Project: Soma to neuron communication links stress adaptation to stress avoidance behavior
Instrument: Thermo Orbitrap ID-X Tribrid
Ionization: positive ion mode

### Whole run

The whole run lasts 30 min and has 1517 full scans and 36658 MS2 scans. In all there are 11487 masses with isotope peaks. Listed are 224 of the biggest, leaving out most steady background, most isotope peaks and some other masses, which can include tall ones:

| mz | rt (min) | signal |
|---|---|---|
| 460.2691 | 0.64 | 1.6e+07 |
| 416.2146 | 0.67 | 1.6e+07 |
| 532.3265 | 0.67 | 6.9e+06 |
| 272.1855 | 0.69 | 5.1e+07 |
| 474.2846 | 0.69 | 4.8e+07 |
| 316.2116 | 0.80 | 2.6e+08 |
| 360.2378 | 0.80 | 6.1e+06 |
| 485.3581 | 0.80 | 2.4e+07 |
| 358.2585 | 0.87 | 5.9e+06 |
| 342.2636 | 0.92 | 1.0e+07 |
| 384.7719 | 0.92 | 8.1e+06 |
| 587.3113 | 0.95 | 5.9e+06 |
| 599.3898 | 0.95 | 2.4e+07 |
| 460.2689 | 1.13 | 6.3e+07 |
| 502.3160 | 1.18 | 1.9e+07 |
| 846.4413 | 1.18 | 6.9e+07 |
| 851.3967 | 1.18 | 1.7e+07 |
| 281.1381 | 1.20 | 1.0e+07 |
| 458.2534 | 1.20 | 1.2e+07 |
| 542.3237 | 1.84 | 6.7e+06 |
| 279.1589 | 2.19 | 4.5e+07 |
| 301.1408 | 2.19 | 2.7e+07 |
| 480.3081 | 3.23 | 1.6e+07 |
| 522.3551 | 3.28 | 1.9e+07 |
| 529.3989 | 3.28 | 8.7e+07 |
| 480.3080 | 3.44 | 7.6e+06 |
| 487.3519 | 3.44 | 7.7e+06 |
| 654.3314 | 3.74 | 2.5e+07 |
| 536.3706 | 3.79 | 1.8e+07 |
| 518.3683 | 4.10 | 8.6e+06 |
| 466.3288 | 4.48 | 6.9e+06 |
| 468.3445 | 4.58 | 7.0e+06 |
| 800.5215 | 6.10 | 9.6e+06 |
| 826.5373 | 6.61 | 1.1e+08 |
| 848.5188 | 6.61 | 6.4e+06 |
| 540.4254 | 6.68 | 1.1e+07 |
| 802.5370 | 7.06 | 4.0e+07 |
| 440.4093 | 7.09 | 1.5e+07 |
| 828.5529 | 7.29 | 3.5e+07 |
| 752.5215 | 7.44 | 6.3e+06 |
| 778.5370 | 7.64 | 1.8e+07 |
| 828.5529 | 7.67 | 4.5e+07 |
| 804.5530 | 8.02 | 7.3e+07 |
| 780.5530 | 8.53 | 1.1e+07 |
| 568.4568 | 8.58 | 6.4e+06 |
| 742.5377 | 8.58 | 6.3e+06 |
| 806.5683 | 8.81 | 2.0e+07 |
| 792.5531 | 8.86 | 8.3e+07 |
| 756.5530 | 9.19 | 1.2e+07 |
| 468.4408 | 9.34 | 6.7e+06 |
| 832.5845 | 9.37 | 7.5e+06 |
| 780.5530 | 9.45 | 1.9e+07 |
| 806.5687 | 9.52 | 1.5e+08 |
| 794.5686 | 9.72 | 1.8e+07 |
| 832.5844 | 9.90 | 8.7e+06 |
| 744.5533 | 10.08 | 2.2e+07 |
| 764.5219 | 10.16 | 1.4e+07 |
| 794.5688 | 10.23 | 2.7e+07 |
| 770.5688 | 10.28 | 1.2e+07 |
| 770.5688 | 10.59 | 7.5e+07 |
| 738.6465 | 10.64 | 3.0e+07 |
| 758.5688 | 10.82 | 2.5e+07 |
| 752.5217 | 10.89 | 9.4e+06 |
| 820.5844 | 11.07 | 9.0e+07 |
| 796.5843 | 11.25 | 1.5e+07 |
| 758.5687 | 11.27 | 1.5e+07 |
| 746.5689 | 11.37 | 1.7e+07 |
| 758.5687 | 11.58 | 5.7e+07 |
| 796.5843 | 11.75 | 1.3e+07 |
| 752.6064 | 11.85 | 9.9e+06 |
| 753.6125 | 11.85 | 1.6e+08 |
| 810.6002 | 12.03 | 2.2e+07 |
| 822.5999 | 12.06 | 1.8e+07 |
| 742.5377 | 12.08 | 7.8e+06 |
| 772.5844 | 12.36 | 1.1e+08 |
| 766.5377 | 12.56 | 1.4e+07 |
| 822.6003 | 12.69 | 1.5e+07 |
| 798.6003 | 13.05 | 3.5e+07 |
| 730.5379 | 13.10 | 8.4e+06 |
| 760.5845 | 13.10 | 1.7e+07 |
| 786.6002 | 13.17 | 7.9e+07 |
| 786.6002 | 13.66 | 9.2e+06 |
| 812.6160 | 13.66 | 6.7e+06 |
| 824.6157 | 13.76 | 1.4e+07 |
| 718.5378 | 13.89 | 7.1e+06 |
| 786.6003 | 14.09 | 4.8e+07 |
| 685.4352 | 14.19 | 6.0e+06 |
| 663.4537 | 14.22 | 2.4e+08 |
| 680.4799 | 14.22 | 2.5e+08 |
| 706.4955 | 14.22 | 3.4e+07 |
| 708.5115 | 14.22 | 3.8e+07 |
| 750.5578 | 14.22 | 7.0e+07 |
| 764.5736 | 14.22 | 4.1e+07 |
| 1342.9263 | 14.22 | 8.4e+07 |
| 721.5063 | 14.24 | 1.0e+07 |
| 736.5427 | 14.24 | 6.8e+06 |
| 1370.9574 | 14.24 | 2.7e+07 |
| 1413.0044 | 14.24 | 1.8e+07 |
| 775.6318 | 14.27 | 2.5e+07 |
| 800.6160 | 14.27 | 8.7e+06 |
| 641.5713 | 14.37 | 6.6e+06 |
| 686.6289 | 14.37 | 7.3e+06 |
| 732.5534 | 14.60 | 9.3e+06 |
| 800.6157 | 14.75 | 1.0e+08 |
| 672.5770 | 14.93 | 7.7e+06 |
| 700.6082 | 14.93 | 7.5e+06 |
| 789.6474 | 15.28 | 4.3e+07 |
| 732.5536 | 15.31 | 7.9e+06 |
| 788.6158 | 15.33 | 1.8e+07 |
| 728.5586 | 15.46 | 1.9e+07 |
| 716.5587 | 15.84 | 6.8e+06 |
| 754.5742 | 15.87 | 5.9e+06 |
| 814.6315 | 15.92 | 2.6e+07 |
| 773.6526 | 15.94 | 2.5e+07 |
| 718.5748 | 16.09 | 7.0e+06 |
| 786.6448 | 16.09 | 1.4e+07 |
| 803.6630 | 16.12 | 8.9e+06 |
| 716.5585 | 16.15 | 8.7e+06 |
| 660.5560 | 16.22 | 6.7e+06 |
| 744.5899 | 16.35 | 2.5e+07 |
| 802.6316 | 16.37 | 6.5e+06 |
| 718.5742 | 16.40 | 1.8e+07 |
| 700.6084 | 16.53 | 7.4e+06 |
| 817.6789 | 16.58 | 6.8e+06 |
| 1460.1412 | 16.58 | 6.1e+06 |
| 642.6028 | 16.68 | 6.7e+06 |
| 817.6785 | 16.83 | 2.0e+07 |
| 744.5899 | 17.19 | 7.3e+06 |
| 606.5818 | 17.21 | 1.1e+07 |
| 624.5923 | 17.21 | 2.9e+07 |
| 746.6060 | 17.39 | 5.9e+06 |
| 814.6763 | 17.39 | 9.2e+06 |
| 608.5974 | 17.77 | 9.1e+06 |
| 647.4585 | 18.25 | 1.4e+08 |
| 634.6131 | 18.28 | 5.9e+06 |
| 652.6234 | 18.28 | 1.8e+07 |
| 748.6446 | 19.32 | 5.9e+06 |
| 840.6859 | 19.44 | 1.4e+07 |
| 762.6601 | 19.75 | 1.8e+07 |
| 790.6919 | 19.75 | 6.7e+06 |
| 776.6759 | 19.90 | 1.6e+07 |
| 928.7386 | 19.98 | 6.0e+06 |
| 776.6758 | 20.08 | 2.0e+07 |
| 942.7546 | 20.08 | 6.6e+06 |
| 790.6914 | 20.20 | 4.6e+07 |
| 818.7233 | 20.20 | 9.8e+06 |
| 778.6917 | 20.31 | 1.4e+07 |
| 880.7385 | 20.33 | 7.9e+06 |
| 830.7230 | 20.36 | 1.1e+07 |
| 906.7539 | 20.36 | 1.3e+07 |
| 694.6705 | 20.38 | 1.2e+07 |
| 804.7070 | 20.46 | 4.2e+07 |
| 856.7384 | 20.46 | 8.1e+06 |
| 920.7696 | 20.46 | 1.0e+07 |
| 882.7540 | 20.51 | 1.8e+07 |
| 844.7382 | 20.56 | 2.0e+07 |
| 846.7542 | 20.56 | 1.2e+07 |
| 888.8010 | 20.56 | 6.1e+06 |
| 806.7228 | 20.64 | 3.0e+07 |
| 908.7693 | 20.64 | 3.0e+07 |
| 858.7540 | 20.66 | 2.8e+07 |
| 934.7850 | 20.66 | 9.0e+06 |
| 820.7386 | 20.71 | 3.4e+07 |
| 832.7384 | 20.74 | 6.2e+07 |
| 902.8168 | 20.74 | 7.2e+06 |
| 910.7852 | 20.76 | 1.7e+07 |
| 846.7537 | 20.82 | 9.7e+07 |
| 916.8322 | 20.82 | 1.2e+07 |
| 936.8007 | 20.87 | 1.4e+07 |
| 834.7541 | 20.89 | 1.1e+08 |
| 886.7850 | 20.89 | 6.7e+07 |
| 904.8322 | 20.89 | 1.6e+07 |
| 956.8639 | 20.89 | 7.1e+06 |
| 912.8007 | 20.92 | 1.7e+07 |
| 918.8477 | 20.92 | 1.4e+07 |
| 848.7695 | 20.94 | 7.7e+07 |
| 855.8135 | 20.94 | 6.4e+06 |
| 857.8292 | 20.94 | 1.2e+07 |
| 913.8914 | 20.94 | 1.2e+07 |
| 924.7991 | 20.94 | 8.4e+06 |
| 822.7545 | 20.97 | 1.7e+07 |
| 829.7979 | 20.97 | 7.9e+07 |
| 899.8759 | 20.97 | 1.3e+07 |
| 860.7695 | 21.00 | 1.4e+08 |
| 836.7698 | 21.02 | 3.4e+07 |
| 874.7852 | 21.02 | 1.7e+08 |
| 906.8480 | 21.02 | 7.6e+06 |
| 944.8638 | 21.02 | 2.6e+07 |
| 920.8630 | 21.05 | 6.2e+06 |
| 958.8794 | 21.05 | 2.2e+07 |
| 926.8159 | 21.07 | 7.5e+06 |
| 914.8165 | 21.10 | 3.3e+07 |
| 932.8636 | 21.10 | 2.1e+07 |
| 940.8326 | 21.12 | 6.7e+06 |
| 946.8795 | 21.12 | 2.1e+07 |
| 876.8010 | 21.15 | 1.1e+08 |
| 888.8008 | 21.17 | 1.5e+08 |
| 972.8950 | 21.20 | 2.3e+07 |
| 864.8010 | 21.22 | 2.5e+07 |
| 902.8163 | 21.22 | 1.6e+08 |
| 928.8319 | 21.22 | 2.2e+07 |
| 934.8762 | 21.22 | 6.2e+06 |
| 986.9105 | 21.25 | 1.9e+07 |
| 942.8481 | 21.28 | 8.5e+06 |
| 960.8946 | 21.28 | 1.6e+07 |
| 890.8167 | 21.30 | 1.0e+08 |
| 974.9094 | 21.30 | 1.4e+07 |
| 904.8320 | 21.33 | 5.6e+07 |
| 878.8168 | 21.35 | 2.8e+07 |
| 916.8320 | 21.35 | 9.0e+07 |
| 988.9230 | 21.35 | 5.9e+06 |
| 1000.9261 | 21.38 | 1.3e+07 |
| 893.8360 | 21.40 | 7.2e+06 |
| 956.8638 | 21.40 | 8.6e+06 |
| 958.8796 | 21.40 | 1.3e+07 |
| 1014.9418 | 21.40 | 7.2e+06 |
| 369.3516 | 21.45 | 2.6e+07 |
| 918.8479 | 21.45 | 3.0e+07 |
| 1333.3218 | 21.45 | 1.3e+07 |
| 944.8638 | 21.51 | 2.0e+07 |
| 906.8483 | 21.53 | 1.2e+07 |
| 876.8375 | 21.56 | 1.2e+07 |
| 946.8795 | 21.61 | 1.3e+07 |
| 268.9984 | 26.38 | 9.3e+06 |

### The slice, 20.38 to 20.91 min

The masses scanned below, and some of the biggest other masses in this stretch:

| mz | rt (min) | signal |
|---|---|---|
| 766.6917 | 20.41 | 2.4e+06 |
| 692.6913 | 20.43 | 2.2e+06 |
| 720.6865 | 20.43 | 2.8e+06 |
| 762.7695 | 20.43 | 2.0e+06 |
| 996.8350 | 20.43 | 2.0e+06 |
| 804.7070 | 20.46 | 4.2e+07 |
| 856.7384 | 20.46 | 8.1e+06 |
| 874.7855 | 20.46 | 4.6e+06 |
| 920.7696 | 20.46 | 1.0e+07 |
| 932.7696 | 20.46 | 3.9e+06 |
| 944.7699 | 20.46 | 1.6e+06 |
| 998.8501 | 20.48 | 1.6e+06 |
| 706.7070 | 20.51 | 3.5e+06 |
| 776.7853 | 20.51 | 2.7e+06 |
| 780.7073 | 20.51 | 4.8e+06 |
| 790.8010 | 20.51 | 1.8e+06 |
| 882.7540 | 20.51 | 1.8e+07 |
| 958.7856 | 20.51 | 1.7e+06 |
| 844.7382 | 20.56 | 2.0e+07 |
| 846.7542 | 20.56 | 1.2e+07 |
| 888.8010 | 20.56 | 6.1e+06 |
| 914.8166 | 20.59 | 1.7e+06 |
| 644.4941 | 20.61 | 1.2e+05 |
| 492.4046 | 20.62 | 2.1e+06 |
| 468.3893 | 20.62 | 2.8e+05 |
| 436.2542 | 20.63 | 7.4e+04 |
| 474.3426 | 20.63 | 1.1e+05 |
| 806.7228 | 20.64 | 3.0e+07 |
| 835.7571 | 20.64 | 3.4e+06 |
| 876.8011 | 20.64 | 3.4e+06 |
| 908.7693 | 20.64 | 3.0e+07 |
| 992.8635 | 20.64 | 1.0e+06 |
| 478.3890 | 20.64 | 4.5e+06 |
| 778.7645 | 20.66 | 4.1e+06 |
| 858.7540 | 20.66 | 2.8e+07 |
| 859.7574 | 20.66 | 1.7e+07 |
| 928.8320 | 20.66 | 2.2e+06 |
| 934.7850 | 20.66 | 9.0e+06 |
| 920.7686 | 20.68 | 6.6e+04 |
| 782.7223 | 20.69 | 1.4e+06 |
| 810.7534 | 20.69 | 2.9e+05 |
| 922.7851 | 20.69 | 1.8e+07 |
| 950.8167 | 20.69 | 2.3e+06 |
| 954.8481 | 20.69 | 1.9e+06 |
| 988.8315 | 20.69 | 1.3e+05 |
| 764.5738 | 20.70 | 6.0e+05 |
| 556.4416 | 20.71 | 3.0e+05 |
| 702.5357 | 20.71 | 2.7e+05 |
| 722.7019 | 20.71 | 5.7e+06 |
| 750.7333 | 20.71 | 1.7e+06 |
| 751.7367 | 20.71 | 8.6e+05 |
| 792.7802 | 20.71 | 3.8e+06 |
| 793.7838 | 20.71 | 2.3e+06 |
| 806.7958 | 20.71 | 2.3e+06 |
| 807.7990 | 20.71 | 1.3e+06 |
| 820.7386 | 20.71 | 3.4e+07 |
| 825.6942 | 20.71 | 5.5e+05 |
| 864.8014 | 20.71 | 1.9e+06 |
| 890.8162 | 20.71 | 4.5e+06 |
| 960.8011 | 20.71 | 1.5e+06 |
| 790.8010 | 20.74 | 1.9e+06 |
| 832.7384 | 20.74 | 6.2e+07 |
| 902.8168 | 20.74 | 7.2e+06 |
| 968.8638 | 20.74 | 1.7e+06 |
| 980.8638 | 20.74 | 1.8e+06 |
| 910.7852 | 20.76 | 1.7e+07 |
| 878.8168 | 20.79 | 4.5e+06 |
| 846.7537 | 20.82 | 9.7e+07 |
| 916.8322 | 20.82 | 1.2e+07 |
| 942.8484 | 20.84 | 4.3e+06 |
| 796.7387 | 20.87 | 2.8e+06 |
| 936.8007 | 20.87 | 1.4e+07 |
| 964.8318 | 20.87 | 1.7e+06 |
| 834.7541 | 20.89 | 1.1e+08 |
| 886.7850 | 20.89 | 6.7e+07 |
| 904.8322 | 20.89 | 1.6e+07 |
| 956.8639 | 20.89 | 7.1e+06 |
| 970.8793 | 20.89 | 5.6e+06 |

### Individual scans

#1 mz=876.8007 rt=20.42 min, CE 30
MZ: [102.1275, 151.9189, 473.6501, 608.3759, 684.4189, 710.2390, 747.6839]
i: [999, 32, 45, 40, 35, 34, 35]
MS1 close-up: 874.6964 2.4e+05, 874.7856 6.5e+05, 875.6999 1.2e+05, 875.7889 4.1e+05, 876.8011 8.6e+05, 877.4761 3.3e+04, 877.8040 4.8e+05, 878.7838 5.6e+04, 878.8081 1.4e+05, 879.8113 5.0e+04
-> Tentative composition C55H106NO6+. Estimated probability 0.80.

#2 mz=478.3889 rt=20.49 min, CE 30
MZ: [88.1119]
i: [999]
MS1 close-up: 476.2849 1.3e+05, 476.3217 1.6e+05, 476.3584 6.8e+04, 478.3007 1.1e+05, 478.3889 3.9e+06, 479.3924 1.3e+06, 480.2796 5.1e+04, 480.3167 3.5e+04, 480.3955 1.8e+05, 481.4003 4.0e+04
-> Ion formula C29H52NO4+; adduct and structure open. Estimated probability 0.93. Likely class: Steroids and steroid derivatives.
Fragment ions:
  88.1119: C5H14N+

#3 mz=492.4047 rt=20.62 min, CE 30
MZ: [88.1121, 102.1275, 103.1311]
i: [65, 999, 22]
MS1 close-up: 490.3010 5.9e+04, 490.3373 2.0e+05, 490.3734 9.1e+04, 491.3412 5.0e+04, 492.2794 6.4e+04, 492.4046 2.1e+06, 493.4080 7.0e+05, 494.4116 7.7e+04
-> Tentative composition C30H54NO4+. Estimated probability 0.65.
Fragment ions:
  88.1121: C5H14N+
  102.1275: C6H16N+

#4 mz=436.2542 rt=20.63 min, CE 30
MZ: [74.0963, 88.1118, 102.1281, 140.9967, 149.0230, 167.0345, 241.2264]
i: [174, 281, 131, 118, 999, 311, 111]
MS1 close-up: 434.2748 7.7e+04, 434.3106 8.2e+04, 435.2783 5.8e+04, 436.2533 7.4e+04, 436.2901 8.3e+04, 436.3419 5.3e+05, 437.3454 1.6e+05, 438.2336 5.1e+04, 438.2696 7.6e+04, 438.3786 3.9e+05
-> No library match. No confident formula. By mass alone: 88.1118 C5H14N+, 74.0963 C4H12N+. The spectrum may be mixed.

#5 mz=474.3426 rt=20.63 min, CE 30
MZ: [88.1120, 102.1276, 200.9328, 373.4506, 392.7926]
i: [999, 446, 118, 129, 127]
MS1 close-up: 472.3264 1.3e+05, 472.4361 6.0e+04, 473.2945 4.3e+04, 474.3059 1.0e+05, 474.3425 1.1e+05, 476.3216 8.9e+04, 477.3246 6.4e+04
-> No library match. Ranked ion formulas (unconfirmed): C25H48NO7+ 0.24. By mass alone: 102.1276 C6H16N+, 88.1120 C5H14N+.

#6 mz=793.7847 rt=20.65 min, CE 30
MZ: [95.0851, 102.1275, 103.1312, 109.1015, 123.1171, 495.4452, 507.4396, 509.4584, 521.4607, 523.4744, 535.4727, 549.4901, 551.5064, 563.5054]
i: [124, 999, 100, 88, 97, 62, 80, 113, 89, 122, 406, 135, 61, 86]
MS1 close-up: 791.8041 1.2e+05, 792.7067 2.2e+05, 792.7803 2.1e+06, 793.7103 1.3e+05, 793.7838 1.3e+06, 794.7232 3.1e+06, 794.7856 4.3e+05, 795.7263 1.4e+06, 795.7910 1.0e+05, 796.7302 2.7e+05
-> Tentative composition C51H102NO4+. The selected precursor is its M+1 isotope peak. Estimated probability 0.65.

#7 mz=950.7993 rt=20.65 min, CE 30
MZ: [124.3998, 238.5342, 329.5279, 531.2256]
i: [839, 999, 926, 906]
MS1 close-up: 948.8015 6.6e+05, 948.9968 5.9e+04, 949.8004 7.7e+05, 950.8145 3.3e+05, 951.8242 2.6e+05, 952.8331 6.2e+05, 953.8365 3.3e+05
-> Tentative composition C61H106NO6+. The selected precursor is its M+2 isotope peak.

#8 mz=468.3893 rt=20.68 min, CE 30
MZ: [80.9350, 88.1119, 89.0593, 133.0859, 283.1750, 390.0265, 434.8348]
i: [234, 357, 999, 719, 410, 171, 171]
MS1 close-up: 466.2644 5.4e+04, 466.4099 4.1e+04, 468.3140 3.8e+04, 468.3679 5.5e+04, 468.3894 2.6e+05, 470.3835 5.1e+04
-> Tentative composition C24H54NO7+. Estimated probability 0.77. Likely class: Organooxygen compounds.
Fragment ions:
  283.1750: C12H27O7+ (loss of C12H27N)

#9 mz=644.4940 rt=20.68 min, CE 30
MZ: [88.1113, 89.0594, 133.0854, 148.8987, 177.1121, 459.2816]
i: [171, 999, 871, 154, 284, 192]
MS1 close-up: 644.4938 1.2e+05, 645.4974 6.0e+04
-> C32H70NO11+; most likely C32H66O11 as [M+NH4]+. No structure assigned. Estimated probability 0.88. Likely class: Organooxygen compounds.
Fragment ions:
  89.0594: C4H9O2+
  133.0854: C6H13O3+
  177.1121: C8H17O4+
Chance of each structure for C32H66O11 [M+NH4]+:
  CCCCCCCCCCCCOCCOCCOCCOCCOCCOCCOCCOCCOCCOCCO: 0.37
  CC(C)CC(C)CC(CC(C)C)OCCOCCOCCOCCOCCOCCOCCOCCOCCOCCO: 0.06
  CCCCCCCCCCC(C)OCCOCCOCCOCCOCCOCCOCCOCCOCCOCCO (in silico): 0.04
  none of these: 0.53

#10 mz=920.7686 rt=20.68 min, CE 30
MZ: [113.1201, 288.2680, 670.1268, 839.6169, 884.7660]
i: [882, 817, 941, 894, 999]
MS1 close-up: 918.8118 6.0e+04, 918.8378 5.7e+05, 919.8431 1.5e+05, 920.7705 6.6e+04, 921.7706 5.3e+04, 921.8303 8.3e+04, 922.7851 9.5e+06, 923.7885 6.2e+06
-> Tentative composition C59H102NO6+.

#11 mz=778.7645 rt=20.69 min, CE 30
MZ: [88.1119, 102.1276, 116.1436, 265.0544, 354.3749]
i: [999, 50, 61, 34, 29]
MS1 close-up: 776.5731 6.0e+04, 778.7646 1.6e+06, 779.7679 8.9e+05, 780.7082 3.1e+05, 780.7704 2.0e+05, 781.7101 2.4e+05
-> Tentative composition C50H100NO4+. This scan alone may not settle the call. Estimated probability 0.70.

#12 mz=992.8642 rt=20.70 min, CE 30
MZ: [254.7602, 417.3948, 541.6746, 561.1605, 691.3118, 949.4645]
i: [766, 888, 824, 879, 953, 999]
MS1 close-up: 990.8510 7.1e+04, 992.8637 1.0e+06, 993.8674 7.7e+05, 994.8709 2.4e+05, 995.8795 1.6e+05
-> Tentative composition C64H114NO6+. Some main peaks are unassigned, so the spectrum may be mixed.

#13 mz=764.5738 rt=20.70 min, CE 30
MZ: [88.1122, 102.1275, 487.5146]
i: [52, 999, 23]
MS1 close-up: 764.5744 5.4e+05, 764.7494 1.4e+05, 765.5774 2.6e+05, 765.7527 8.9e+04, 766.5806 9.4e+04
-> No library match. No confident formula. By mass alone: 102.1275 C6H16N+, 88.1122 C5H14N+.

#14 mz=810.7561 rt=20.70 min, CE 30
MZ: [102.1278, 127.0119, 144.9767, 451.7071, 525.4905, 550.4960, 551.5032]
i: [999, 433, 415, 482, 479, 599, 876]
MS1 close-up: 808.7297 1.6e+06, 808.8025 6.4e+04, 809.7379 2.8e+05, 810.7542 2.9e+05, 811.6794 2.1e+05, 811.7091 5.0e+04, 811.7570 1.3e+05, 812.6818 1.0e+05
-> Tentative composition C50H100NO6+. This scan alone may not settle the call. Estimated probability 0.83.
Fragment ions:
  551.5032: C35H67O4+

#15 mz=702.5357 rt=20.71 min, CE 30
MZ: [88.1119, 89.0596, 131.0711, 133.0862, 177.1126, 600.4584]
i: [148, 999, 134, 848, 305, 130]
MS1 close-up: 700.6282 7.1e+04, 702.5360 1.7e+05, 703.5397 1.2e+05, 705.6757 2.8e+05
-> Tentative composition C35H76NO12+. Estimated probability 0.58.
Fragment ions:
  89.0596: C4H9O2+
  133.0862: C6H13O3+
  177.1126: C8H17O4+
Chance of each structure for C35H72O12 [M+NH4]+:
  CCCCCCCCCCCCCOCCOCCOCCOCCOCCOCCOCCOCCOCCOCCOCCO: 0.41
  none of these: 0.59

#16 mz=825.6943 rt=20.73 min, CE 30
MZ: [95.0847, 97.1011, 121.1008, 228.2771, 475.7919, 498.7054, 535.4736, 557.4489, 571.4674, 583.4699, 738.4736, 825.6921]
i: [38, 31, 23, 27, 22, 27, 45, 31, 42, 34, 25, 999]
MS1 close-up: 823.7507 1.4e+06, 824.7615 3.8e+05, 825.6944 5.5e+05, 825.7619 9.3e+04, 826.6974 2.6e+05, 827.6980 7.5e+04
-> Ion formula C51H94NaO6+; adduct and structure open. This scan alone may not settle the call.

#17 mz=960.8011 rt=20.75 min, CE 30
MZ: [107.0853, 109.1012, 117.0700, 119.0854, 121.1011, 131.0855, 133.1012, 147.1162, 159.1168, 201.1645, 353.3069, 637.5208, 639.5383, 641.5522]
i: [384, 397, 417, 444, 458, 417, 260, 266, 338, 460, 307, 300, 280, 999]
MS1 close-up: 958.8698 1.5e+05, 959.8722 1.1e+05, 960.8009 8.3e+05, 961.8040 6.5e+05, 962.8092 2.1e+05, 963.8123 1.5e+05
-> Ion formula C62H106NO6+; adduct and structure open. Estimated probability 1.00. Likely class: Glycerolipids.
Fragment ions:
  107.0853: C8H11+
  109.1012: C8H13+
  117.0700: C9H9+
  119.0854: C9H11+
  121.1011: C9H13+
  131.0855: C10H11+
  133.1012: C10H13+
  147.1162: C11H15+
  159.1168: C12H15+
  353.3069: C25H39N+•
  641.5522: C45H71NO+•

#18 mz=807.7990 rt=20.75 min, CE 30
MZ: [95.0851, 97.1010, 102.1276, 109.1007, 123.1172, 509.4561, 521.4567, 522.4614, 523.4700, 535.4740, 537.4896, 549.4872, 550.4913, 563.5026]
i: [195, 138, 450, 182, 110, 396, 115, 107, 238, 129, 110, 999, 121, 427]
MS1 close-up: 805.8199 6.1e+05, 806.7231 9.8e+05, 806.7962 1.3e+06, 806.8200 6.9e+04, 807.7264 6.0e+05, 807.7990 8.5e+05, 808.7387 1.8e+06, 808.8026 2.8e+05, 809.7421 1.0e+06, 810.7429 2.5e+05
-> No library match. No confident formula. By mass alone: 109.1007 C8H13+, 102.1276 C6H16N+, 97.1010 C7H13+, 95.0851 C7H11+.

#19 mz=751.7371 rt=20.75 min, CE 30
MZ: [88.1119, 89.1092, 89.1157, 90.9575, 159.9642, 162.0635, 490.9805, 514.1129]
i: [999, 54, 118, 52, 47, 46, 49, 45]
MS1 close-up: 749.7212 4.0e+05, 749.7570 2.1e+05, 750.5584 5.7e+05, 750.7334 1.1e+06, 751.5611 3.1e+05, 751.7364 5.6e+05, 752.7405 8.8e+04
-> Tentative composition C48H96NO4+. The selected precursor is its M+1 isotope peak. Estimated probability 0.75.

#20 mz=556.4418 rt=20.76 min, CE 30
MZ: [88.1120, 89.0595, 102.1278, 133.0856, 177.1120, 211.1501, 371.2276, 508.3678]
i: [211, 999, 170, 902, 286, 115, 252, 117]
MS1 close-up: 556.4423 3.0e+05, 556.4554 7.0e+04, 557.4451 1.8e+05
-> Ion formula C28H62NO9+; adduct and structure open. Estimated probability 1.00. Likely class: Organooxygen compounds.
Fragment ions:
  89.0595: C4H9O2+
  133.0856: C6H13O3+
  177.1120: C8H17O4+
  371.2276: C16H35O9+ (loss of C12H27N)

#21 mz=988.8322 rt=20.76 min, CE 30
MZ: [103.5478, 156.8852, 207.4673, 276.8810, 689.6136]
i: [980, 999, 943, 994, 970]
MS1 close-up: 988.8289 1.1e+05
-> Tentative composition C62H111NNaO6+. Another ion of the same compound would help confirm this. Some main peaks are unassigned, so the spectrum may be mixed.

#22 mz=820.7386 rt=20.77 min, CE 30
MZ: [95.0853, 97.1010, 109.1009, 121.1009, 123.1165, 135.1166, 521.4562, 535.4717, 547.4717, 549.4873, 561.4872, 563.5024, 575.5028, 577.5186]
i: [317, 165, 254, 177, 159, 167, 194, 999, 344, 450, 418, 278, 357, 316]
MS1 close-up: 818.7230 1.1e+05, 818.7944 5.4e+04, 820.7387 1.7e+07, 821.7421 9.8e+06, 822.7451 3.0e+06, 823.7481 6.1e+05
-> triacylglycerol; TG 48:2; C51H94O6; [M+NH4]+.
Fragment ions:
  95.0853: C7H11+
  97.1010: C7H13+
  109.1009: C8H13+
  121.1009: C9H13+
  123.1165: C9H15+
  135.1166: C10H15+
  521.4562: C33H61O4+
  535.4717: C34H63O4+
  547.4717: C35H63O4+
  549.4873: C35H65O4+
  561.4872: C36H65O4+
  563.5024: C36H67O4+
  575.5028: C37H67O4+
  577.5186: C37H69O4+

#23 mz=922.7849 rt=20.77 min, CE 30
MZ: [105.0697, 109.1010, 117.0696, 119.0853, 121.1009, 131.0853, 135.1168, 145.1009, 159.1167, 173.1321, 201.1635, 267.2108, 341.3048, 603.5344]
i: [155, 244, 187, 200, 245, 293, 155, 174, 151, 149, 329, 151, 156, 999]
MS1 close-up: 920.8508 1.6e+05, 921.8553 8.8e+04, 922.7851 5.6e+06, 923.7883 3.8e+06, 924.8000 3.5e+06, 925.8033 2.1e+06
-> Lipid: TG 56:7 (C59H100O6, [M+NH4]+).
Fragment ions:
  105.0697: C8H9+
  109.1010: C8H13+
  117.0696: C9H9+
  119.0853: C9H11+
  121.1009: C9H13+
  131.0853: C10H11+
  135.1168: C10H15+
  145.1009: C11H13+
  159.1167: C12H15+
  173.1321: C13H17+
  201.1635: C15H21+
  267.2108: C20H27+
  341.3048: C21H41O3+
  603.5344: C39H71O4+

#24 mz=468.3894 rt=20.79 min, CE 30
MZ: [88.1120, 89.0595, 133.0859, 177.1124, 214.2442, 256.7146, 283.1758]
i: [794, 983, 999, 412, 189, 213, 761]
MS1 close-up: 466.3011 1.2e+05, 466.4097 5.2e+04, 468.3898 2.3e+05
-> Tentative composition C24H54NO7+. Estimated probability 0.77. Likely class: Organooxygen compounds.

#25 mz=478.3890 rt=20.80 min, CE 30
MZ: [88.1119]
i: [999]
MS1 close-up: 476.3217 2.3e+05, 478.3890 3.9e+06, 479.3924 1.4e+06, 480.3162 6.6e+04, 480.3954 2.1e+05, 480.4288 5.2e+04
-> Ion formula C29H52NO4+; adduct and structure open. Estimated probability 0.97.
Fragment ions:
  88.1119: C5H14N+

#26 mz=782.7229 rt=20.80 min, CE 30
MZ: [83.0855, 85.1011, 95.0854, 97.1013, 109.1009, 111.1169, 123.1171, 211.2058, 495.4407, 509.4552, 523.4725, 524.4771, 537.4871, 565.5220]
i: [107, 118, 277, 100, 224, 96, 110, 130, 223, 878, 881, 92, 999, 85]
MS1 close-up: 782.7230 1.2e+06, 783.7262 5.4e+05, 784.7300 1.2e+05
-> Lipid: TG 45:0 (C48H92O6, [M+NH4]+).
Fragment ions:
  83.0855: C6H11+
  85.1011: C6H13+
  95.0854: C7H11+
  97.1013: C7H13+
  109.1009: C8H13+
  111.1169: C8H15+
  123.1171: C9H15+
  211.2058: C14H27O+
  495.4407: C31H59O4+
  509.4552: C32H61O4+
  523.4725: C33H63O4+
  537.4871: C34H65O4+

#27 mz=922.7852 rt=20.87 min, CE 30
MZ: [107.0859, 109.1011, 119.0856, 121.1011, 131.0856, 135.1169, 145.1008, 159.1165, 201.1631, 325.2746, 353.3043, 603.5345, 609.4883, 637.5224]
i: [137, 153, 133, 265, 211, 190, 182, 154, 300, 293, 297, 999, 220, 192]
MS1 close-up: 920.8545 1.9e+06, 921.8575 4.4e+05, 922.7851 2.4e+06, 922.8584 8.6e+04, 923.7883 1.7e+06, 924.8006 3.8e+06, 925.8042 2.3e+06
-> Tentative composition C59H104NO6+.
Fragment ions:
  107.0859: C8H11+
  109.1011: C8H13+
  119.0856: C9H11+
  121.1011: C9H13+
  131.0856: C10H11+
  135.1169: C10H15+
  145.1008: C11H13+
  159.1165: C12H15+
  201.1631: C15H21+
  353.3043: C22H41O3+
  603.5345: C39H71O4+
  609.4883: C40H65O4+

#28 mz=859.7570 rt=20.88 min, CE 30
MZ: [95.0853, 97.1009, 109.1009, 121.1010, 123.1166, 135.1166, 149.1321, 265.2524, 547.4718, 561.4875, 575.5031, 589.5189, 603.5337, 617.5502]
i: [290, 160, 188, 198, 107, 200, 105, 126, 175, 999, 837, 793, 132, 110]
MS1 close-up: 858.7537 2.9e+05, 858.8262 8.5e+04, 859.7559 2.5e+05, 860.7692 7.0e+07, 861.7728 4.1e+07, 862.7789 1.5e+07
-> Tentative composition C54H100NO6+.

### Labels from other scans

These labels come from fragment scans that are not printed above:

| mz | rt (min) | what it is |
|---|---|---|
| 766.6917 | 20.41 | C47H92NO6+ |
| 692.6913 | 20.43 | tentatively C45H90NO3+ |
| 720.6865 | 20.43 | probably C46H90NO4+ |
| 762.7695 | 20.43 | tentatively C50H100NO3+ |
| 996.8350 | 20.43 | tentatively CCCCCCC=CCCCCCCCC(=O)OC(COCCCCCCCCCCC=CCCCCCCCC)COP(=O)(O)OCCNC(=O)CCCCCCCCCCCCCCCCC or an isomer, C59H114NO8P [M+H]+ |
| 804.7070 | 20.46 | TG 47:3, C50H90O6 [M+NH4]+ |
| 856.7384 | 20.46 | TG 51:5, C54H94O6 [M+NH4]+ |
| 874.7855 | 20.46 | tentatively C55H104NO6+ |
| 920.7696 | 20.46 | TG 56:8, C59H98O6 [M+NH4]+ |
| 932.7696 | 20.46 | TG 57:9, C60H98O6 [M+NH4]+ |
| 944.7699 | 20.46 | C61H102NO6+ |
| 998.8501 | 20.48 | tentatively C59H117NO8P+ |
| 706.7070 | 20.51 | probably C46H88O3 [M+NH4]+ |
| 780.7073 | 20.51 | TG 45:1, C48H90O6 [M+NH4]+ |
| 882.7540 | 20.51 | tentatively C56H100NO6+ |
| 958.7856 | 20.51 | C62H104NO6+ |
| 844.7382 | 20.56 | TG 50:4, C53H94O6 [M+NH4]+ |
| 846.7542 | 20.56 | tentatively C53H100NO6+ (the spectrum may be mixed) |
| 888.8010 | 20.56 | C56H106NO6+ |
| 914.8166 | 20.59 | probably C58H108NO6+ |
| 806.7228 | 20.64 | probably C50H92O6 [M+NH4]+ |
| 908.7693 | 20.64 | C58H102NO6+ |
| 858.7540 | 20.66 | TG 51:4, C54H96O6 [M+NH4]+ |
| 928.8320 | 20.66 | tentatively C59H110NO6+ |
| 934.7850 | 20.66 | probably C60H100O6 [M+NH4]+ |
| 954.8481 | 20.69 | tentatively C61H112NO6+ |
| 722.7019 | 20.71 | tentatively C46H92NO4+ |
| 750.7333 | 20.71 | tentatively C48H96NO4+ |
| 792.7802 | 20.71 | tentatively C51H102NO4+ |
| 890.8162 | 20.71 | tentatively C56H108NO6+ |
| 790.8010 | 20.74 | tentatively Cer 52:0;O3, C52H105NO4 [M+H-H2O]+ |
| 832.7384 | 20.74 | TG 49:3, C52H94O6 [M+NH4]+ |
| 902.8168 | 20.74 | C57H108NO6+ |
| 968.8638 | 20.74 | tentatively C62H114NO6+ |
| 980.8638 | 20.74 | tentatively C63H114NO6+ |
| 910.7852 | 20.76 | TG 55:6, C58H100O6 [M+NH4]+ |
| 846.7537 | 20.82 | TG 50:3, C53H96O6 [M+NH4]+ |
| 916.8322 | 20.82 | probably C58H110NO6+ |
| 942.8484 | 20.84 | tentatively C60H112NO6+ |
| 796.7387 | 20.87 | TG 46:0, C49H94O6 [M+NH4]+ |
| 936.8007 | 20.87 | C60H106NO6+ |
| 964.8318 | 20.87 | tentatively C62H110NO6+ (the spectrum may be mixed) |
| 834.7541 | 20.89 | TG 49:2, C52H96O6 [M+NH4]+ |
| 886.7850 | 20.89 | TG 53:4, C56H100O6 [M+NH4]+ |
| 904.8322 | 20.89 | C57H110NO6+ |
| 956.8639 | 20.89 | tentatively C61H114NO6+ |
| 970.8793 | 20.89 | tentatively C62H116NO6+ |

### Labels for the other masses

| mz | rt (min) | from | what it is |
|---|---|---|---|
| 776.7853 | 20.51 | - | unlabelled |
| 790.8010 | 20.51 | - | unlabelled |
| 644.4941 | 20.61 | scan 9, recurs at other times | probably C32H66O11 [M+NH4]+ (perhaps background, or a peak's tail) |
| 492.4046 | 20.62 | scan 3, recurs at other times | tentatively C30H54NO4+ (perhaps background, or a peak's tail) |
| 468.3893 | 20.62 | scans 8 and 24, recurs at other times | tentatively C24H54NO7+ (perhaps background, or a peak's tail) |
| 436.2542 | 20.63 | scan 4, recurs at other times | unlabelled (perhaps background, or a peak's tail) |
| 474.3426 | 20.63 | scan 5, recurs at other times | unlabelled (perhaps background, or a peak's tail) |
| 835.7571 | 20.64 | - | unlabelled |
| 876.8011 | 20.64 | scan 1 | tentatively C55H106NO6+ |
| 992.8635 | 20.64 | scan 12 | tentatively C64H114NO6+ (the spectrum may be mixed) |
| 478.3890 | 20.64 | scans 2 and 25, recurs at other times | C29H52NO4+ (perhaps background, or a peak's tail) |
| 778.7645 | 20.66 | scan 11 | tentatively C50H100NO4+ |
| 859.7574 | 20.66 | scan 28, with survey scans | probably an isotope peak of 858.7540 |
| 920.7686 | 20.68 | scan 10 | tentatively C59H102NO6+ |
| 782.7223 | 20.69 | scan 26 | TG 45:0, C48H92O6 [M+NH4]+ |
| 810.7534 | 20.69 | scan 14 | tentatively C50H100NO6+ |
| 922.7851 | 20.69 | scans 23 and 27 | TG 56:7, C59H100O6 [M+NH4]+ |
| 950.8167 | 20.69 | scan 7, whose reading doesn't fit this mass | unlabelled |
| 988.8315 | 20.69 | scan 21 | tentatively C62H111NNaO6+ (the spectrum may be mixed) |
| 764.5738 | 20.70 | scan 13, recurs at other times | unlabelled (perhaps background, or a peak's tail) |
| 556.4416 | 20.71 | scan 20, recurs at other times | C28H62NO9+ (perhaps background, or a peak's tail) |
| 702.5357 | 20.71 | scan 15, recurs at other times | tentatively C35H76NO12+ (perhaps background, or a peak's tail) |
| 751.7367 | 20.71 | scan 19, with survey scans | probably an isotope peak of 750.7333 |
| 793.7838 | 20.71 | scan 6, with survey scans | probably an isotope peak of 792.7802 |
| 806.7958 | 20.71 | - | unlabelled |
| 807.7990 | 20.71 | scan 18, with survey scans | probably an isotope peak of 806.7958 |
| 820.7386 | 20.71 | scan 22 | TG 48:2, C51H94O6 [M+NH4]+ |
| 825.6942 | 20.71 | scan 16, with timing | probably [M+Na]+ of the molecule that gives 820.7386 (TG 48:2) |
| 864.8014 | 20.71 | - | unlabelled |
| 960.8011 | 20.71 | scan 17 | C62H106NO6+ |
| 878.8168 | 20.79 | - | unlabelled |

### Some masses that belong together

- At 20.71 min, 2 masses probably come from one molecule, TG 48:2 (C51H94O6): 820.7386 [M+NH4]+ and 825.6942 [M+Na]+.